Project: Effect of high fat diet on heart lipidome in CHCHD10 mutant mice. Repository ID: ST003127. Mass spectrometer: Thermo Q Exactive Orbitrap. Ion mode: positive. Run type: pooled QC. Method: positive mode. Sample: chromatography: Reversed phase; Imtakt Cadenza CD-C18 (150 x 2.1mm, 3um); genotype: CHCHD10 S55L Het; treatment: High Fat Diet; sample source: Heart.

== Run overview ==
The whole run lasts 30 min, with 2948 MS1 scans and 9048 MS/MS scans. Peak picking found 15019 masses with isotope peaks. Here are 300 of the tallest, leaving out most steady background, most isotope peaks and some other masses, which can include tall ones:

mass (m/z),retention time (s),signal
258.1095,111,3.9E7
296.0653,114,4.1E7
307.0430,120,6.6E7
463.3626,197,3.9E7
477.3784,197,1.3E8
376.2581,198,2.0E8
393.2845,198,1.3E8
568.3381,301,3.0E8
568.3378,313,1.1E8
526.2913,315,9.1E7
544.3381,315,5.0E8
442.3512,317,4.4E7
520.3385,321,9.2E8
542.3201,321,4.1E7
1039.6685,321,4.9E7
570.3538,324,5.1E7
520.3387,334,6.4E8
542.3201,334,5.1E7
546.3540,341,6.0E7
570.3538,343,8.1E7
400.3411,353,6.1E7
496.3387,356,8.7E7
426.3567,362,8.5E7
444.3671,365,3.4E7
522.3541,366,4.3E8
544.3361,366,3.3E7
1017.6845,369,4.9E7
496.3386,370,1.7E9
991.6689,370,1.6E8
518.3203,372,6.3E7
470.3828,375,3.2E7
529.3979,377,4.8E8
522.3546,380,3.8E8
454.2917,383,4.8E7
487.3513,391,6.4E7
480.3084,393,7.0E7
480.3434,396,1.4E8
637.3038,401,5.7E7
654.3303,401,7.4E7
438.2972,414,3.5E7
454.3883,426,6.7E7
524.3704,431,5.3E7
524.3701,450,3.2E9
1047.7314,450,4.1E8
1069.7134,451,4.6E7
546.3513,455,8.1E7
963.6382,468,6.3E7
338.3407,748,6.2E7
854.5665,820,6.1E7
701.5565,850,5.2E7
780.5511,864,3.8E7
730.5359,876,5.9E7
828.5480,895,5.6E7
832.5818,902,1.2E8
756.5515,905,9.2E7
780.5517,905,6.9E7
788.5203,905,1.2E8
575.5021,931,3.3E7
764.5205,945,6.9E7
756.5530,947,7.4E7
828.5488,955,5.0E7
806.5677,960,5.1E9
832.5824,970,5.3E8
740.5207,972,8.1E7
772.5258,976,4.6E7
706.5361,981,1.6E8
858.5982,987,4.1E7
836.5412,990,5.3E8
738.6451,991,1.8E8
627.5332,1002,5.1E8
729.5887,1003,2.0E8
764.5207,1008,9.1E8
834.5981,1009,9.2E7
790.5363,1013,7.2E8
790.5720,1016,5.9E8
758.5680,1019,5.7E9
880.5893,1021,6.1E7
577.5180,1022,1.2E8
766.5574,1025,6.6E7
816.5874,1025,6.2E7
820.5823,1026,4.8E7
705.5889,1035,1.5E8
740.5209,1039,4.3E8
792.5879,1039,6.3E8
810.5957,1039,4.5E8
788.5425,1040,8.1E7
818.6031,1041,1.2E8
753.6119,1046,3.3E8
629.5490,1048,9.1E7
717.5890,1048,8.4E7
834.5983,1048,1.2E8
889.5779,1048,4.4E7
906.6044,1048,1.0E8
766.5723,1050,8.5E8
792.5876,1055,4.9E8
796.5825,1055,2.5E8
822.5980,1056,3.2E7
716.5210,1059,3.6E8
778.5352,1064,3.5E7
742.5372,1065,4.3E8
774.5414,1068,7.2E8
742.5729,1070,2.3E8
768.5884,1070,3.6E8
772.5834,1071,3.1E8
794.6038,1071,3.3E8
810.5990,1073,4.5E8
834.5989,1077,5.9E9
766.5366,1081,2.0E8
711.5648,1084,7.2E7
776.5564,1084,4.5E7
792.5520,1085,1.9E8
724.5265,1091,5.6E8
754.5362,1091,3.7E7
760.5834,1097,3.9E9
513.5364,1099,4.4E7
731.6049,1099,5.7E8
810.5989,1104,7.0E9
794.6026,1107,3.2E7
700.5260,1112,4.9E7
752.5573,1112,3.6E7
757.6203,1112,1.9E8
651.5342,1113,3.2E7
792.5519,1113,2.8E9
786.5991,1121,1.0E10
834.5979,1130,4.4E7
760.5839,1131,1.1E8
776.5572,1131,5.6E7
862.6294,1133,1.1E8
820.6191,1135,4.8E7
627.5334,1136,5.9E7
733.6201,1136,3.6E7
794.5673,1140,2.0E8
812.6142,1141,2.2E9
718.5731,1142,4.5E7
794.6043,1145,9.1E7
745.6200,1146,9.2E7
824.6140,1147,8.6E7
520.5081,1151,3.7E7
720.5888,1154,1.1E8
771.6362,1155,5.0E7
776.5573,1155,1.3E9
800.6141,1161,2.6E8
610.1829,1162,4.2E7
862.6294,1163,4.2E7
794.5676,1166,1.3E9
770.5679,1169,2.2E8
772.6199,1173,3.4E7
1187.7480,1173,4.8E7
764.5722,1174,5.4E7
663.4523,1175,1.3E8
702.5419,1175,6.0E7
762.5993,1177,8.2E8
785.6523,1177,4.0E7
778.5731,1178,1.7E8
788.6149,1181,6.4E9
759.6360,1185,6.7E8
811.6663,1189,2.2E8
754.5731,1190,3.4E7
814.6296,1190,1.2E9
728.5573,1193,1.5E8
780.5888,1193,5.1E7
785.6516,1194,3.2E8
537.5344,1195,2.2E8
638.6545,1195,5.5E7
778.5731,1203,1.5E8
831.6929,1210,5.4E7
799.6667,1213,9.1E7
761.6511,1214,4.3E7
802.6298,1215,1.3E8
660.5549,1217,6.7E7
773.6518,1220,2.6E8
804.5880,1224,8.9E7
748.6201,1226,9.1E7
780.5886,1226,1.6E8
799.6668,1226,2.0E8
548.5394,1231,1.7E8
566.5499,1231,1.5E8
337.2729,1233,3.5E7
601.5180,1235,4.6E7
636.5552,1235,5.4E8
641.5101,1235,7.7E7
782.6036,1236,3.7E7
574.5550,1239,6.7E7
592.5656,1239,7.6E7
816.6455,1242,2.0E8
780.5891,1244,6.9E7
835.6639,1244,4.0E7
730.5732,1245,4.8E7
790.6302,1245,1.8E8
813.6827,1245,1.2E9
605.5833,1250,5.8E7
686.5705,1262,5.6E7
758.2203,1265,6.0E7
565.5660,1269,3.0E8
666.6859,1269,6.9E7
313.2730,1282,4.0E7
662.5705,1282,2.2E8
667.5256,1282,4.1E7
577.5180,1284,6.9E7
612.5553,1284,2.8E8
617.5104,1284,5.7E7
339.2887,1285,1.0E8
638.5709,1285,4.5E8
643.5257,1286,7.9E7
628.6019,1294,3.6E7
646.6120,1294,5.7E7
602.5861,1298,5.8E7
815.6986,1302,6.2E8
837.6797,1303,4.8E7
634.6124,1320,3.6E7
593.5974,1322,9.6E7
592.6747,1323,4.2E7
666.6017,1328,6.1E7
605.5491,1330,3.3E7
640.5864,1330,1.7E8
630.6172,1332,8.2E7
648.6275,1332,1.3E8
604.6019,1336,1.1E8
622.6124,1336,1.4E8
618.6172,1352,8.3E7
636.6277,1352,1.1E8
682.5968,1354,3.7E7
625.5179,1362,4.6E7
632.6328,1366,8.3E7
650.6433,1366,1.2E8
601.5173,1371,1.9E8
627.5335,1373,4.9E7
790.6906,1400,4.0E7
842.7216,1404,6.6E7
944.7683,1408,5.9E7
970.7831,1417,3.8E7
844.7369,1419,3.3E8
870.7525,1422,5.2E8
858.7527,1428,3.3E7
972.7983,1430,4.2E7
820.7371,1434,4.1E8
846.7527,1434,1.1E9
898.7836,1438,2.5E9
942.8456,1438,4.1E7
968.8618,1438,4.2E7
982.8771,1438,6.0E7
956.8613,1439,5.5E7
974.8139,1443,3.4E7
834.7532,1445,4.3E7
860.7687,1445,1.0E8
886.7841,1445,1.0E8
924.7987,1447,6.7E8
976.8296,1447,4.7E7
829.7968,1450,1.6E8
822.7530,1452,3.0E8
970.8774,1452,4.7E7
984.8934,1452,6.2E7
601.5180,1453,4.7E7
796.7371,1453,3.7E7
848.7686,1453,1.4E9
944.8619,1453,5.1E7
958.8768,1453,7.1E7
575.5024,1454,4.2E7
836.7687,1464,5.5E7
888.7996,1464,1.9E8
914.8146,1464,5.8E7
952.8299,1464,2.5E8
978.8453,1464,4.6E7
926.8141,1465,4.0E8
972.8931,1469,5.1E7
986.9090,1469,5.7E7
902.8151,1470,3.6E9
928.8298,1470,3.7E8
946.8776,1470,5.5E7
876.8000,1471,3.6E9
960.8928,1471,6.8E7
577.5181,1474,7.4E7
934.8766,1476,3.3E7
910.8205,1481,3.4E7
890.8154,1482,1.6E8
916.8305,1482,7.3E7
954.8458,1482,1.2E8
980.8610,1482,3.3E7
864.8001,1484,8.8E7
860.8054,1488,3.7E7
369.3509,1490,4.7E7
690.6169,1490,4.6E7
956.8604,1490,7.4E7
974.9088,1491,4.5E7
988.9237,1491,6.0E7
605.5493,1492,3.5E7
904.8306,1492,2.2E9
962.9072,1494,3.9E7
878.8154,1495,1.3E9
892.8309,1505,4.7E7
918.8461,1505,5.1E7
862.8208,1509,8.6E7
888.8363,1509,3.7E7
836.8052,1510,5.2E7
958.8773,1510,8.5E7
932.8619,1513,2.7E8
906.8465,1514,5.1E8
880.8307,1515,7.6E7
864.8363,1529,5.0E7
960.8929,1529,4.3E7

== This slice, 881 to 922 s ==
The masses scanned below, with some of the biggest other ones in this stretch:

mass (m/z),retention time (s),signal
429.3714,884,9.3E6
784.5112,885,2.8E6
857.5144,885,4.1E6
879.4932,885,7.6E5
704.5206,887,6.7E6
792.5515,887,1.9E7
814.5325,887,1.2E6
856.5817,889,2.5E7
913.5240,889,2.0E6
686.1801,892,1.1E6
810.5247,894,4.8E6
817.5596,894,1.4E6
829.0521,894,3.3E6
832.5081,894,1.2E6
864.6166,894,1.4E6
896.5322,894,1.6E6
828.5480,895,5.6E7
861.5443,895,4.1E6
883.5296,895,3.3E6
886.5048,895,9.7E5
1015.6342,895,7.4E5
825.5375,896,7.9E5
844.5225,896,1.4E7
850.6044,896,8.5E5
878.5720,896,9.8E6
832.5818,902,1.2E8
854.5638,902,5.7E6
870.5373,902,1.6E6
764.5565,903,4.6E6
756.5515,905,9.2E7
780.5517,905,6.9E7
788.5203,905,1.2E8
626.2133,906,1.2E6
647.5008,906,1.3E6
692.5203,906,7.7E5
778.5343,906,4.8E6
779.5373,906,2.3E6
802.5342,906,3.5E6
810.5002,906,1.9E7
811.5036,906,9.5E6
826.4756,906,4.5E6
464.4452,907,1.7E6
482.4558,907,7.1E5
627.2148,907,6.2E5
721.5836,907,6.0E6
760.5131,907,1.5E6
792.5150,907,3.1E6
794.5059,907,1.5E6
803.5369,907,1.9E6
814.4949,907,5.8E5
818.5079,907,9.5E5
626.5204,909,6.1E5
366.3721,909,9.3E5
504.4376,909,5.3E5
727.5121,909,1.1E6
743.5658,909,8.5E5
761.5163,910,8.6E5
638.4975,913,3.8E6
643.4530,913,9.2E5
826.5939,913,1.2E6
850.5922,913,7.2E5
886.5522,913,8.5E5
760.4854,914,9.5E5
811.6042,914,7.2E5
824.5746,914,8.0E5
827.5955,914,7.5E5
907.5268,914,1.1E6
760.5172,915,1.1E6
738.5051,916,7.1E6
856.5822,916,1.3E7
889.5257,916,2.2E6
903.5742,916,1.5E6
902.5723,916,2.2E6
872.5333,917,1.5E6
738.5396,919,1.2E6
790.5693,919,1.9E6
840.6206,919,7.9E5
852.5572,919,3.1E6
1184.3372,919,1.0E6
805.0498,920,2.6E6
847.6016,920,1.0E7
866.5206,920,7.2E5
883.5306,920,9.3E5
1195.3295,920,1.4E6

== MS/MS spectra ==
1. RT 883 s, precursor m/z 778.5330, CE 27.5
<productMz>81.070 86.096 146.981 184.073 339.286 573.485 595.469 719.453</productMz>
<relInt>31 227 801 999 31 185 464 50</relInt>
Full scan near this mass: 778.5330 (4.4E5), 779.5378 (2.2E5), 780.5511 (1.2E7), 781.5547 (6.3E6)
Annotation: Ion formula C42H78NNaO8P+; adduct and structure open.
Peak assignments:
- 146.981 = C2H5NaO4P+
- 86.096 = C5H12N+

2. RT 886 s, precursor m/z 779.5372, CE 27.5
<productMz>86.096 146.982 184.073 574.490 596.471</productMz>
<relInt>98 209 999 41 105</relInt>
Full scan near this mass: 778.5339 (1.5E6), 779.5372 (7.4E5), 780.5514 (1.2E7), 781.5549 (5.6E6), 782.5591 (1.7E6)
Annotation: Ion formula C42H78NNaO8P+; adduct and structure open. What was isolated is the M+1 isotope of that ion.

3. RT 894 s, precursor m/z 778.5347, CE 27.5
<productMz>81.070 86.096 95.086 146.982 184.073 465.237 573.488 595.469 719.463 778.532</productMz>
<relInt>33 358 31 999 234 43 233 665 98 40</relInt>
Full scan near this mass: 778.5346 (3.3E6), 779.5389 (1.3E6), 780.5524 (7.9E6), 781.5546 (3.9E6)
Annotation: Likely formula C42H78NO8P ([M+Na]+, ion C42H78NNaO8P+).
Peak assignments:
- 778.532 = C42H78NNaO8P+ precursor
- 719.463 = C39H69NaO8P+ (C3H9N lost)
- 573.488 = C37H65O4+
- 465.237 = C23H39NaO6P+
- 146.982 = C2H5NaO4P+
- 86.096 = C5H12N+

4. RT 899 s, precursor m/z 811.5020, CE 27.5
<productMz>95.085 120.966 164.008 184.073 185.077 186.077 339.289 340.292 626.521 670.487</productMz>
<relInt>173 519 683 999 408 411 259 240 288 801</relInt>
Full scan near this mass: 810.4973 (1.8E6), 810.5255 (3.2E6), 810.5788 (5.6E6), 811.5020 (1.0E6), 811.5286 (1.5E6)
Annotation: By mass alone: 95.085 C7H11+. No formula scored well. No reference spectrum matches. The spectrum may be mixed.

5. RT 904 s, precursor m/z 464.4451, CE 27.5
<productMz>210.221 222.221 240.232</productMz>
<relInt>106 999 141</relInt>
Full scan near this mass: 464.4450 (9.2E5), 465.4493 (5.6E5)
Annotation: Ion formula C30H58NO2+; adduct and structure open.
Peak assignments:
- 240.232 = C15H30NO+
- 222.221 = C15H28N+
- 210.221 = C14H28N+

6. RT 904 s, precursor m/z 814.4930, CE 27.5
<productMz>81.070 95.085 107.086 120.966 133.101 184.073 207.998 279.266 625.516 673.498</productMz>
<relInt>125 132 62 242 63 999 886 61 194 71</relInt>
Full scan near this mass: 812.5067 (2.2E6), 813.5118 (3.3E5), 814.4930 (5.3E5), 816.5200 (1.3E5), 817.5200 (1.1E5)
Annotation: By mass alone: 133.101 C10H13+, 107.086 C8H11+, 95.085 C7H11+, 81.070 C6H9+. No formula scored well. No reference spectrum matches.

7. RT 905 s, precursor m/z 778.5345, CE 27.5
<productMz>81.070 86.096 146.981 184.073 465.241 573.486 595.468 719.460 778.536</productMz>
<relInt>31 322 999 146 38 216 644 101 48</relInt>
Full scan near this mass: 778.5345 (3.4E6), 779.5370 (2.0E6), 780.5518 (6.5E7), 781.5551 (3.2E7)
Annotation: Likely formula C42H78NO8P ([M+Na]+, ion C42H78NNaO8P+).
Peak assignments:
- 778.536 = C42H78NNaO8P+ precursor
- 719.460 = C39H69NaO8P+ (C3H9N lost)
- 146.981 = C2H5NaO4P+
- 86.096 = C5H12N+

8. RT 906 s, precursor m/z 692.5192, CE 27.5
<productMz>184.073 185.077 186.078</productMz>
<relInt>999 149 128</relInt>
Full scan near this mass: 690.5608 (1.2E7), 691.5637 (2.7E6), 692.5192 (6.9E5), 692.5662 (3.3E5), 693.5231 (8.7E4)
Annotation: [M+H]+ of PC 29:0, C37H74NO8P (rule-based lipid annotation).

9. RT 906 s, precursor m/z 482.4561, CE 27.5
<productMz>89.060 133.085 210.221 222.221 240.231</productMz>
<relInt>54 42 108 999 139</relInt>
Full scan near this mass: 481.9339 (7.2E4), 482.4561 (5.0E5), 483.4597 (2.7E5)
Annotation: Probably Cer 30:1;O2, C30H59NO3, as [M+H]+.
Peak assignments:
- 240.231 = C15H30NO+
- 222.221 = C15H28N+
- 210.221 = C14H28N+

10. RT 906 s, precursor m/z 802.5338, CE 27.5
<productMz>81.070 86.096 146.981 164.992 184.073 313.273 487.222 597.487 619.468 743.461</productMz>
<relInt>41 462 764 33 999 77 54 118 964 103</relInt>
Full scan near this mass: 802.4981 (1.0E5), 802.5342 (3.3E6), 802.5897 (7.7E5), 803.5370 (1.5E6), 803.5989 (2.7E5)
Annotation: Ion formula C44H78NNaO8P+; adduct and structure open. Likely class: Glycerophospholipids.
Peak assignments:
- 743.461 = C41H69NaO8P+ (C3H9N lost)
- 597.487 = C39H65O4+
- 487.222 = C25H37NaO6P+
- 313.273 = C19H37O3+
- 146.981 = C2H5NaO4P+
- 86.096 = C5H12N+
- 81.070 = C6H9+

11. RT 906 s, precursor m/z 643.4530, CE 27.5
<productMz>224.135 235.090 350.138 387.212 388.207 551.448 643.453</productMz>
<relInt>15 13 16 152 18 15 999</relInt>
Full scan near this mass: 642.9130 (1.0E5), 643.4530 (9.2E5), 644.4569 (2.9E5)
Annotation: Likely formula C37H64O7 ([M+Na]+, ion C37H64NaO7+). Another ion of the same compound would help confirm this.
Peak assignments:
- 643.453 = C37H64NaO7+ precursor
- 387.212 = C21H32NaO5+

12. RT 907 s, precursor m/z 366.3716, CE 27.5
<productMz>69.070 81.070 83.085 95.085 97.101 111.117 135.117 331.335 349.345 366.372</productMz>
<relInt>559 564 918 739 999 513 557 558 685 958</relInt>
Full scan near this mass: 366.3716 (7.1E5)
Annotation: A weak lead: FA 24:1 amide, C24H47NO, [M+H]+.
Peak assignments:
- 366.372 = C24H48NO+ precursor
- 349.345 = C24H45O+ (NH3 lost)
- 331.335 = C24H43+ (H2O + NH3 lost)
- 135.117 = C10H15+
- 111.117 = C8H15+
- 97.101 = C7H13+
- 95.085 = C7H11+
- 83.085 = C6H11+
- 81.070 = C6H9+
- 69.070 = C5H9+

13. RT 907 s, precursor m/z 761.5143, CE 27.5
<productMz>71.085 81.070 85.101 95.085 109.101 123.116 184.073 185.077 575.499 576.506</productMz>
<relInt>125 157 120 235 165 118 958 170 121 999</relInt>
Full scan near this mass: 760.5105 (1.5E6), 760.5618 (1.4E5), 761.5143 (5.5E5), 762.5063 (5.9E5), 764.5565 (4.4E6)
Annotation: By mass alone: 123.116 C9H15+, 109.101 C8H13+, 95.085 C7H11+, 85.101 C6H13+, 81.070 C6H9+, 71.085 C5H11+. No formula scored well. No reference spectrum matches.

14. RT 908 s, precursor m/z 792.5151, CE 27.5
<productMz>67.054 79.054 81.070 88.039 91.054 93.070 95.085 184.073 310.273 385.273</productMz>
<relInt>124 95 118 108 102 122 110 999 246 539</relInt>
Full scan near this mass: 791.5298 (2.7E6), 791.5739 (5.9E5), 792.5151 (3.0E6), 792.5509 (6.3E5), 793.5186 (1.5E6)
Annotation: Probably PS O-38:7, C44H74NO9P, as [M+H]+.
Peak assignments:
- 385.273 = C25H37O3+
- 310.273 = C19H36NO2+
- 95.085 = C7H11+
- 93.070 = C7H9+
- 91.054 = C7H7+
- 88.039 = C3H6NO2+
- 81.070 = C6H9+
- 79.054 = C6H7+
- 67.054 = C5H7+

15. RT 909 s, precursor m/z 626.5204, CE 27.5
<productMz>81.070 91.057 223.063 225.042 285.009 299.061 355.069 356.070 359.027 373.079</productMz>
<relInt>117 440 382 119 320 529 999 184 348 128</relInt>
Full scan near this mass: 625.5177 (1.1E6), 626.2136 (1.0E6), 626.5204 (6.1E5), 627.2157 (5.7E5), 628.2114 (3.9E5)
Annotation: Likely siloxane background ion. The spectrum may be mixed.

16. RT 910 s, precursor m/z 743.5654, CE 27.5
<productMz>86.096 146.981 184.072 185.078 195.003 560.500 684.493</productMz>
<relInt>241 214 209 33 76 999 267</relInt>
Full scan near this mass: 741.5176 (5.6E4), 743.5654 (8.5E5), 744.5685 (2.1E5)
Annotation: Lipid SM 34:0;O3 (C39H81N2O7P, [M+Na]+); chains and positions are not fixed.
Peak assignments:
- 684.493 = C36H72NNaO7P+ (C3H9N lost)
- 560.500 = C34H67NNaO3+
- 146.981 = C2H5NaO4P+
- 86.096 = C5H12N+

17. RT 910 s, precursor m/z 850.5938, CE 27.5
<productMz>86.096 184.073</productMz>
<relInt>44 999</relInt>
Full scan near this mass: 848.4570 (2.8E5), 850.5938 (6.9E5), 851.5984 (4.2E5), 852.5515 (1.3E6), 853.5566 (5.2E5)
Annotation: Likely formula C48H84NO9P ([M+H]+, ion C48H85NO9P+).
Peak assignments:
- 86.096 = C5H12N+

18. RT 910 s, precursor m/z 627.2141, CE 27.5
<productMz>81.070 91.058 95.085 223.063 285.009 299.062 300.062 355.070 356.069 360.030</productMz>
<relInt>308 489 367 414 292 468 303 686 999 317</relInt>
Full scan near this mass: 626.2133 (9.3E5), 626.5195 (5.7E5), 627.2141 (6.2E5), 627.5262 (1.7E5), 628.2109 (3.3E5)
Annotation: By mass alone: 95.085 C7H11+, 81.070 C6H9+. No formula scored well. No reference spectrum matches. The spectrum may be mixed.

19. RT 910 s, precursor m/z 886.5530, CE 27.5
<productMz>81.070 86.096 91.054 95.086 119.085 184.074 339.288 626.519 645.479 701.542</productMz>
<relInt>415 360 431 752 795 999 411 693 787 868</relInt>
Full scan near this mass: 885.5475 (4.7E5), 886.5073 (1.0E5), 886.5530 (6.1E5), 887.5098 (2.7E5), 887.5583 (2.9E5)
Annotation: By mass alone: 119.085 C9H11+, 95.086 C7H11+, 91.054 C7H7+, 86.096 C5H12N+, 81.070 C6H9+. Often a marker: 91.054 (benzyl or tropylium); isomers are possible. No formula scored well. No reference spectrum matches.

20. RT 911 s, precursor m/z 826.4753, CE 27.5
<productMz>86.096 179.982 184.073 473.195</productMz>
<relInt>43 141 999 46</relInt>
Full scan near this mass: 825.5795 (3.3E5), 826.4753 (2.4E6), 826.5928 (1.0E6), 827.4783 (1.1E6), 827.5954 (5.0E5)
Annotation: Probably PE 40:8, C45H74NO8P, as [M+K]+. Another ion of the same compound would help confirm this.
Peak assignments:
- 179.982 = C2H8KNO4P+
- 86.096 = C5H12N+

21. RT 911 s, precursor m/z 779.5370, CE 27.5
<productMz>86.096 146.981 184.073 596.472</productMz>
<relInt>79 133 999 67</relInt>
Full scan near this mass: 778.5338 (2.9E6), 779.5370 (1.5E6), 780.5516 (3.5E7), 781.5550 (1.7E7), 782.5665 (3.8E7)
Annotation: Ion formula C42H78NNaO8P+; adduct and structure open. What was isolated is the M+1 isotope of that ion.

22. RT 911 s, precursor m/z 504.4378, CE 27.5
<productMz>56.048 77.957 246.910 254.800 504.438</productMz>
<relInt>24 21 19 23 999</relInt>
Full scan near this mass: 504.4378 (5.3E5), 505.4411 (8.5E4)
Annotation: Comes out with scan 9, and the two masses fit one molecule, C30H59NO3, as [M+H]+ there and [M+Na]+ here. The ion is then C30H59NNaO3+.

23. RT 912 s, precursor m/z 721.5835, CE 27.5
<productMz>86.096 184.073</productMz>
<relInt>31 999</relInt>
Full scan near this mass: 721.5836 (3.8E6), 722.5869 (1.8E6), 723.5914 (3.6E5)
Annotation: Comes out with scan 16, and the two masses fit one molecule, C39H81N2O7P, as [M+Na]+ there and [M+H]+ here. Probably SM 34:0;O3, C39H81N2O7P, as [M+H]+. A better scan would help confirm this.

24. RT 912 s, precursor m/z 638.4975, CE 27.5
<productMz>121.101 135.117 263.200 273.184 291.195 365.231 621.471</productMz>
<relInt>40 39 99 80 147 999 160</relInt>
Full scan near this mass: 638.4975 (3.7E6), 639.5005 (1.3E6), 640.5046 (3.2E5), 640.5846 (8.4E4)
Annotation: Comes out with scan 11, and together they fit one molecule, C37H64O7, as [M+Na]+ there and [M+NH4]+ here. The ion is then C37H68NO7+.
Peak assignments:
- 621.471 = C37H65O7+ (NH3 lost)
- 365.231 = C21H33O5+
- 291.195 = C18H27O3+
- 273.184 = C18H25O2+
- 263.200 = C17H27O2+
- 121.101 = C9H13+

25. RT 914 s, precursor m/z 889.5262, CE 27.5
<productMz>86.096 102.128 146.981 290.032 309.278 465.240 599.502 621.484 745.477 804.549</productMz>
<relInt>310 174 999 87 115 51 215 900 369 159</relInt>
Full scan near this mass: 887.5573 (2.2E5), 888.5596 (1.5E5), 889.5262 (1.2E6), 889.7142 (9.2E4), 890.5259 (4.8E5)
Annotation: By mass alone: 102.128 C6H16N+, 86.096 C5H12N+. No formula scored well. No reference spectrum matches.

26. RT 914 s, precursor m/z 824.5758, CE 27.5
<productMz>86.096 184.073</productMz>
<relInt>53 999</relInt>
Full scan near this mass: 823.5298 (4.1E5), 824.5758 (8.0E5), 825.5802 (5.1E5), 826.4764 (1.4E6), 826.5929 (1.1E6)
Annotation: Probably PC 38:5;O, C46H82NO9P, as [M+H]+.
Peak assignments:
- 86.096 = C5H12N+

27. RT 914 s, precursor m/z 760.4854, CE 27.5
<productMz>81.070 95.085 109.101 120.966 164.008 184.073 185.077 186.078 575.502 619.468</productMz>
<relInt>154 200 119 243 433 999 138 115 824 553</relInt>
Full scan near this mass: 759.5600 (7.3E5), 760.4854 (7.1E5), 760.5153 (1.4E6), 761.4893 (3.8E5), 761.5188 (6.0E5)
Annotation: Ion formula C41H72NNaO8P+; adduct and structure open. A better scan would help confirm this. The spectrum may be mixed.
Peak assignments:
- 619.468 = C39H64NaO4+
- 164.008 = C2H8NNaO4P+
- 109.101 = C8H13+
- 95.085 = C7H11+
- 81.070 = C6H9+

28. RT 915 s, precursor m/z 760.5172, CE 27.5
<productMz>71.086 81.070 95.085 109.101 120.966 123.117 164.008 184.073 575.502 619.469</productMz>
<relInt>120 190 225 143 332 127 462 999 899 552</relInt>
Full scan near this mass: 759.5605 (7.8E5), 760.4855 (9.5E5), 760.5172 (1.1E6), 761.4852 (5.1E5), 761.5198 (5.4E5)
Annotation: By mass alone: 123.117 C9H15+, 109.101 C8H13+, 95.085 C7H11+, 81.070 C6H9+, 71.086 C5H11+. No formula scored well. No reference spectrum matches. The spectrum may be mixed.

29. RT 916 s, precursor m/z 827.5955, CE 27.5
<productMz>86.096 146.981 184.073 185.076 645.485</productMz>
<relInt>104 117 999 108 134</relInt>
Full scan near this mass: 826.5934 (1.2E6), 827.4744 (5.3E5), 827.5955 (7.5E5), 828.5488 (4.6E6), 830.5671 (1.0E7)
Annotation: Probably PC 38:4;O, C46H84NO9P, as [M+H]+. What was isolated is the M+1 isotope of that ion.

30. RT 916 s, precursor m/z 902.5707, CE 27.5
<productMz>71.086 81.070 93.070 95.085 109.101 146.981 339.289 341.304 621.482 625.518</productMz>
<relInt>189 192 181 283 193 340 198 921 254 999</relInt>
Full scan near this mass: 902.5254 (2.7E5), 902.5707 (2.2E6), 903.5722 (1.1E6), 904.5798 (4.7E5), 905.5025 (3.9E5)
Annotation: Likely formula C47H81O13P ([M+NH4]+, ion C47H85NO13P+). A better scan would help confirm this.
Peak assignments:
- 621.482 = C34H70O7P+
- 341.304 = C21H41O3+
- 339.289 = C21H39O3+
- 109.101 = C8H13+
- 95.085 = C7H11+
- 93.070 = C7H9+
- 81.070 = C6H9+
- 71.086 = C5H11+

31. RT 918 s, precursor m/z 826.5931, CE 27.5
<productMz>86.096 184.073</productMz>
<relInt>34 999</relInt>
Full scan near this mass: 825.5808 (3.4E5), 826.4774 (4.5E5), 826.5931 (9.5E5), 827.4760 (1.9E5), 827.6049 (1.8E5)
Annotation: Probably PC 38:4;O, C46H84NO9P, as [M+H]+.

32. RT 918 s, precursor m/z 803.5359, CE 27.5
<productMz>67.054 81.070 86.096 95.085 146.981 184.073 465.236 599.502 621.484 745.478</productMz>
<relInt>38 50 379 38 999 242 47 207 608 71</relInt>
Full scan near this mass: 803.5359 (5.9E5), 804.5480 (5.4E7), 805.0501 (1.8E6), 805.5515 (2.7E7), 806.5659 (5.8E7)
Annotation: Probably PC 36:5, C44H78NO8P, as [M+Na]+. What was isolated is the M+1 isotope of that ion.

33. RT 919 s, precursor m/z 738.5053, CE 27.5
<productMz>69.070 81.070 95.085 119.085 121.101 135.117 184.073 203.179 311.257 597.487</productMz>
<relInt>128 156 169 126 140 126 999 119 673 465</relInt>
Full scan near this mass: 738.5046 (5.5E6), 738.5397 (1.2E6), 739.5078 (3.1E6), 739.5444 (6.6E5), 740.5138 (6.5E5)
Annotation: Ion formula C41H73NO8P+; adduct and structure open.
Peak assignments:
- 597.487 = C39H65O4+
- 311.257 = C19H35O3+
- 203.179 = C15H23+
- 135.117 = C10H15+
- 121.101 = C9H13+
- 119.085 = C9H11+
- 95.085 = C7H11+
- 81.070 = C6H9+
- 69.070 = C5H9+

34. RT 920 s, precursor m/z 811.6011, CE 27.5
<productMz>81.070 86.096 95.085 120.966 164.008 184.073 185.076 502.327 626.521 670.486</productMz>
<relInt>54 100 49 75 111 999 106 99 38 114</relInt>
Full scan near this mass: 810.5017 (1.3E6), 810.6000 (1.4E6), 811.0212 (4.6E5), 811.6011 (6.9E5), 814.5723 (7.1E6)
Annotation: Lipid PC 38:4 (C46H84NO8P, [M+H]+); chains and positions are not fixed. What was isolated is the M+1 isotope of that ion.

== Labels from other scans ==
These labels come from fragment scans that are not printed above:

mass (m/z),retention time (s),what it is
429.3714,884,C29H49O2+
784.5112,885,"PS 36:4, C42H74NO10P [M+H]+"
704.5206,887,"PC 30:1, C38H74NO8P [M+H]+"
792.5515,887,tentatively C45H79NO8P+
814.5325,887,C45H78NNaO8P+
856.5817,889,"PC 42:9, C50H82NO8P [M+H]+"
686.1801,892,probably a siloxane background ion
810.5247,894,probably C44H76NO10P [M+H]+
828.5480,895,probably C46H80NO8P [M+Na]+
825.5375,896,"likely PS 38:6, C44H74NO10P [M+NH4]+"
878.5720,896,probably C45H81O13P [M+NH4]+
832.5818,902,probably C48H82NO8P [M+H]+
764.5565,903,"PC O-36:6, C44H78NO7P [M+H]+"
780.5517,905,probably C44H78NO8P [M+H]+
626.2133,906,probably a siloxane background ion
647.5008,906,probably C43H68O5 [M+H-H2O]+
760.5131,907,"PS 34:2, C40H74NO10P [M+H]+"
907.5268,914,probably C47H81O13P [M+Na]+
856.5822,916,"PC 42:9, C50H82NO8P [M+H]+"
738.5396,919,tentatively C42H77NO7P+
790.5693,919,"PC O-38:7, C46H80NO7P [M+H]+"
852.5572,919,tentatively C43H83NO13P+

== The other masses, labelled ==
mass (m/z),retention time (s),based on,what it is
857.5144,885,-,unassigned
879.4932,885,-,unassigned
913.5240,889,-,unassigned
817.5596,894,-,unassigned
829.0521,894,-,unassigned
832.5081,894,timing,probably [M+Na]+ of the molecule that gives 810.5247 (C44H76NO10P)
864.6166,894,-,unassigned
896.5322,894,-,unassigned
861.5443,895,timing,probably [M+H]+ of the molecule that gives 878.5720 (C45H81O13P)
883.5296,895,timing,probably [M+Na]+ of the molecule that gives 878.5720 (C45H81O13P)
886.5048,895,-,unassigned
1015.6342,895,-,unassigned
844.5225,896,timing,probably [M+K]+ of the molecule that gives 828.5480 (C46H80NO8P)
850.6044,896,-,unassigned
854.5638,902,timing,probably [M+Na]+ of the molecule that gives 832.5818 (C48H82NO8P)
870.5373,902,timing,probably [M+K]+ of the molecule that gives 832.5818 (C48H82NO8P)
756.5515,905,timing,probably [M+H]+ of the molecule that gives 778.5343 (C42H78NO8P)
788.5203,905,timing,probably [M+H]+ of the molecule that gives 826.4756 (likely PE 40:8)
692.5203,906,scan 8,"PC 29:0, C37H74NO8P [M+H]+"
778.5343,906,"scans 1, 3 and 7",probably C42H78NO8P [M+Na]+
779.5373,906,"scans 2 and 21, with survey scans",probably an isotope peak of 778.5343
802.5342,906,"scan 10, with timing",probably [M+Na]+ of the molecule that gives 780.5517 (C44H78NO8P)
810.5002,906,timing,probably [M+Na]+ of the molecule that gives 826.4756 (likely PE 40:8)
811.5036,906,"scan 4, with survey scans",probably an isotope peak of 810.5002
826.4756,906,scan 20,"likely PE 40:8, C45H74NO8P [M+K]+"
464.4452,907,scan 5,C30H58NO2+
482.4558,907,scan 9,"likely Cer 30:1;O2, C30H59NO3 [M+H]+"
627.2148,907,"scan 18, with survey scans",probably an isotope peak of 626.2133
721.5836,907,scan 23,"likely SM 34:0;O3, C39H81N2O7P [M+H]+"
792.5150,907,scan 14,"likely PS O-38:7, C44H74NO9P [M+H]+"
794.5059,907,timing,probably [M+K]+ of the molecule that gives 778.5343 (C42H78NO8P)
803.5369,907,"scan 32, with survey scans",probably an isotope peak of 802.5342
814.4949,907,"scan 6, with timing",probably [M+Na]+ of the molecule that gives 792.5150 (likely PS O-38:7)
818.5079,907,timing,probably [M+K]+ of the molecule that gives 780.5517 (C44H78NO8P)
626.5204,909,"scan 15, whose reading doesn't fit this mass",unassigned
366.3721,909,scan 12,"tentatively FA 24:1 amide, C24H47NO [M+H]+, usually a lab contaminant"
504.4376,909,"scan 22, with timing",probably [M+Na]+ of the molecule that gives 482.4558 (likely Cer 30:1;O2)
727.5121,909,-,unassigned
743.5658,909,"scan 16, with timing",probably [M+Na]+ of the molecule that gives 721.5836 (likely SM 34:0;O3)
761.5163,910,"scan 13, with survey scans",probably an isotope peak of 760.5131
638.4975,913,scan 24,probably C37H64O7 [M+NH4]+
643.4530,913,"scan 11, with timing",probably [M+Na]+ of the molecule that gives 638.4975 (C37H64O7)
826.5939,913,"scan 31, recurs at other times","likely PC 38:4;O, C46H84NO9P [M+H]+ (perhaps background, or a peak's tail)"
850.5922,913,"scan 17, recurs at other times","probably C48H84NO9P [M+H]+ (perhaps background, or a peak's tail)"
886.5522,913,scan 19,unassigned
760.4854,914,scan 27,probably C41H72NNaO8P+ (the spectrum may be mixed)
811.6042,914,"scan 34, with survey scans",probably an isotope peak of 810.6005
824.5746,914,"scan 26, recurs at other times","likely PC 38:5;O, C46H82NO9P [M+H]+ (perhaps background, or a peak's tail)"
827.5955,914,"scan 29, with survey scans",probably an isotope peak of 826.5939
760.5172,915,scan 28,unassigned
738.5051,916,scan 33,C41H73NO8P+
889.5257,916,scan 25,unassigned
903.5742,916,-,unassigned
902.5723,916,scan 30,probably C47H81O13P [M+NH4]+
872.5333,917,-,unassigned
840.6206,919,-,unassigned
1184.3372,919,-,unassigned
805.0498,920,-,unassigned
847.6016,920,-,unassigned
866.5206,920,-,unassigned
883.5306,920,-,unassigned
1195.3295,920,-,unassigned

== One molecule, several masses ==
- At 894 s, 2 masses probably come from one molecule, C44H76NO10P: 810.5247 [M+H]+ and 832.5081 [M+Na]+.
- At 895 s, 2 masses probably come from one molecule, C46H80NO8P: 828.5480 [M+Na]+ and 844.5225 [M+K]+.
- At 896 s, 3 masses probably come from one molecule, C45H81O13P: 878.5720 [M+NH4]+, 861.5443 [M+H]+ and 883.5296 [M+Na]+.
- At 902 s, 3 masses probably come from one molecule, C48H82NO8P: 832.5818 [M+H]+, 854.5638 [M+Na]+ and 870.5373 [M+K]+.
- At 905 s, 3 masses probably come from one molecule, C44H78NO8P: 780.5517 [M+H]+, 802.5342 [M+Na]+ and 818.5079 [M+K]+.
- At 906 s, 3 masses probably come from one molecule, likely PE 40:8 (C45H74NO8P): 826.4756 [M+K]+, 788.5203 [M+H]+ and 810.5002 [M+Na]+.
- At 906 s, 3 masses probably come from one molecule, C42H78NO8P: 778.5343 [M+Na]+, 756.5515 [M+H]+ and 794.5059 [M+K]+.
- At 907 s, 2 masses probably come from one molecule, likely SM 34:0;O3 (C39H81N2O7P): 721.5836 [M+H]+ and 743.5658 [M+Na]+.
- At 907 s, 2 masses probably come from one molecule, likely PS O-38:7 (C44H74NO9P): 792.5150 [M+H]+ and 814.4949 [M+Na]+.
- At 907 s, 2 masses probably come from one molecule, likely Cer 30:1;O2 (C30H59NO3): 482.4558 [M+H]+ and 504.4376 [M+Na]+.
- At 913 s, 2 masses probably come from one molecule, C37H64O7: 638.4975 [M+NH4]+ and 643.4530 [M+Na]+.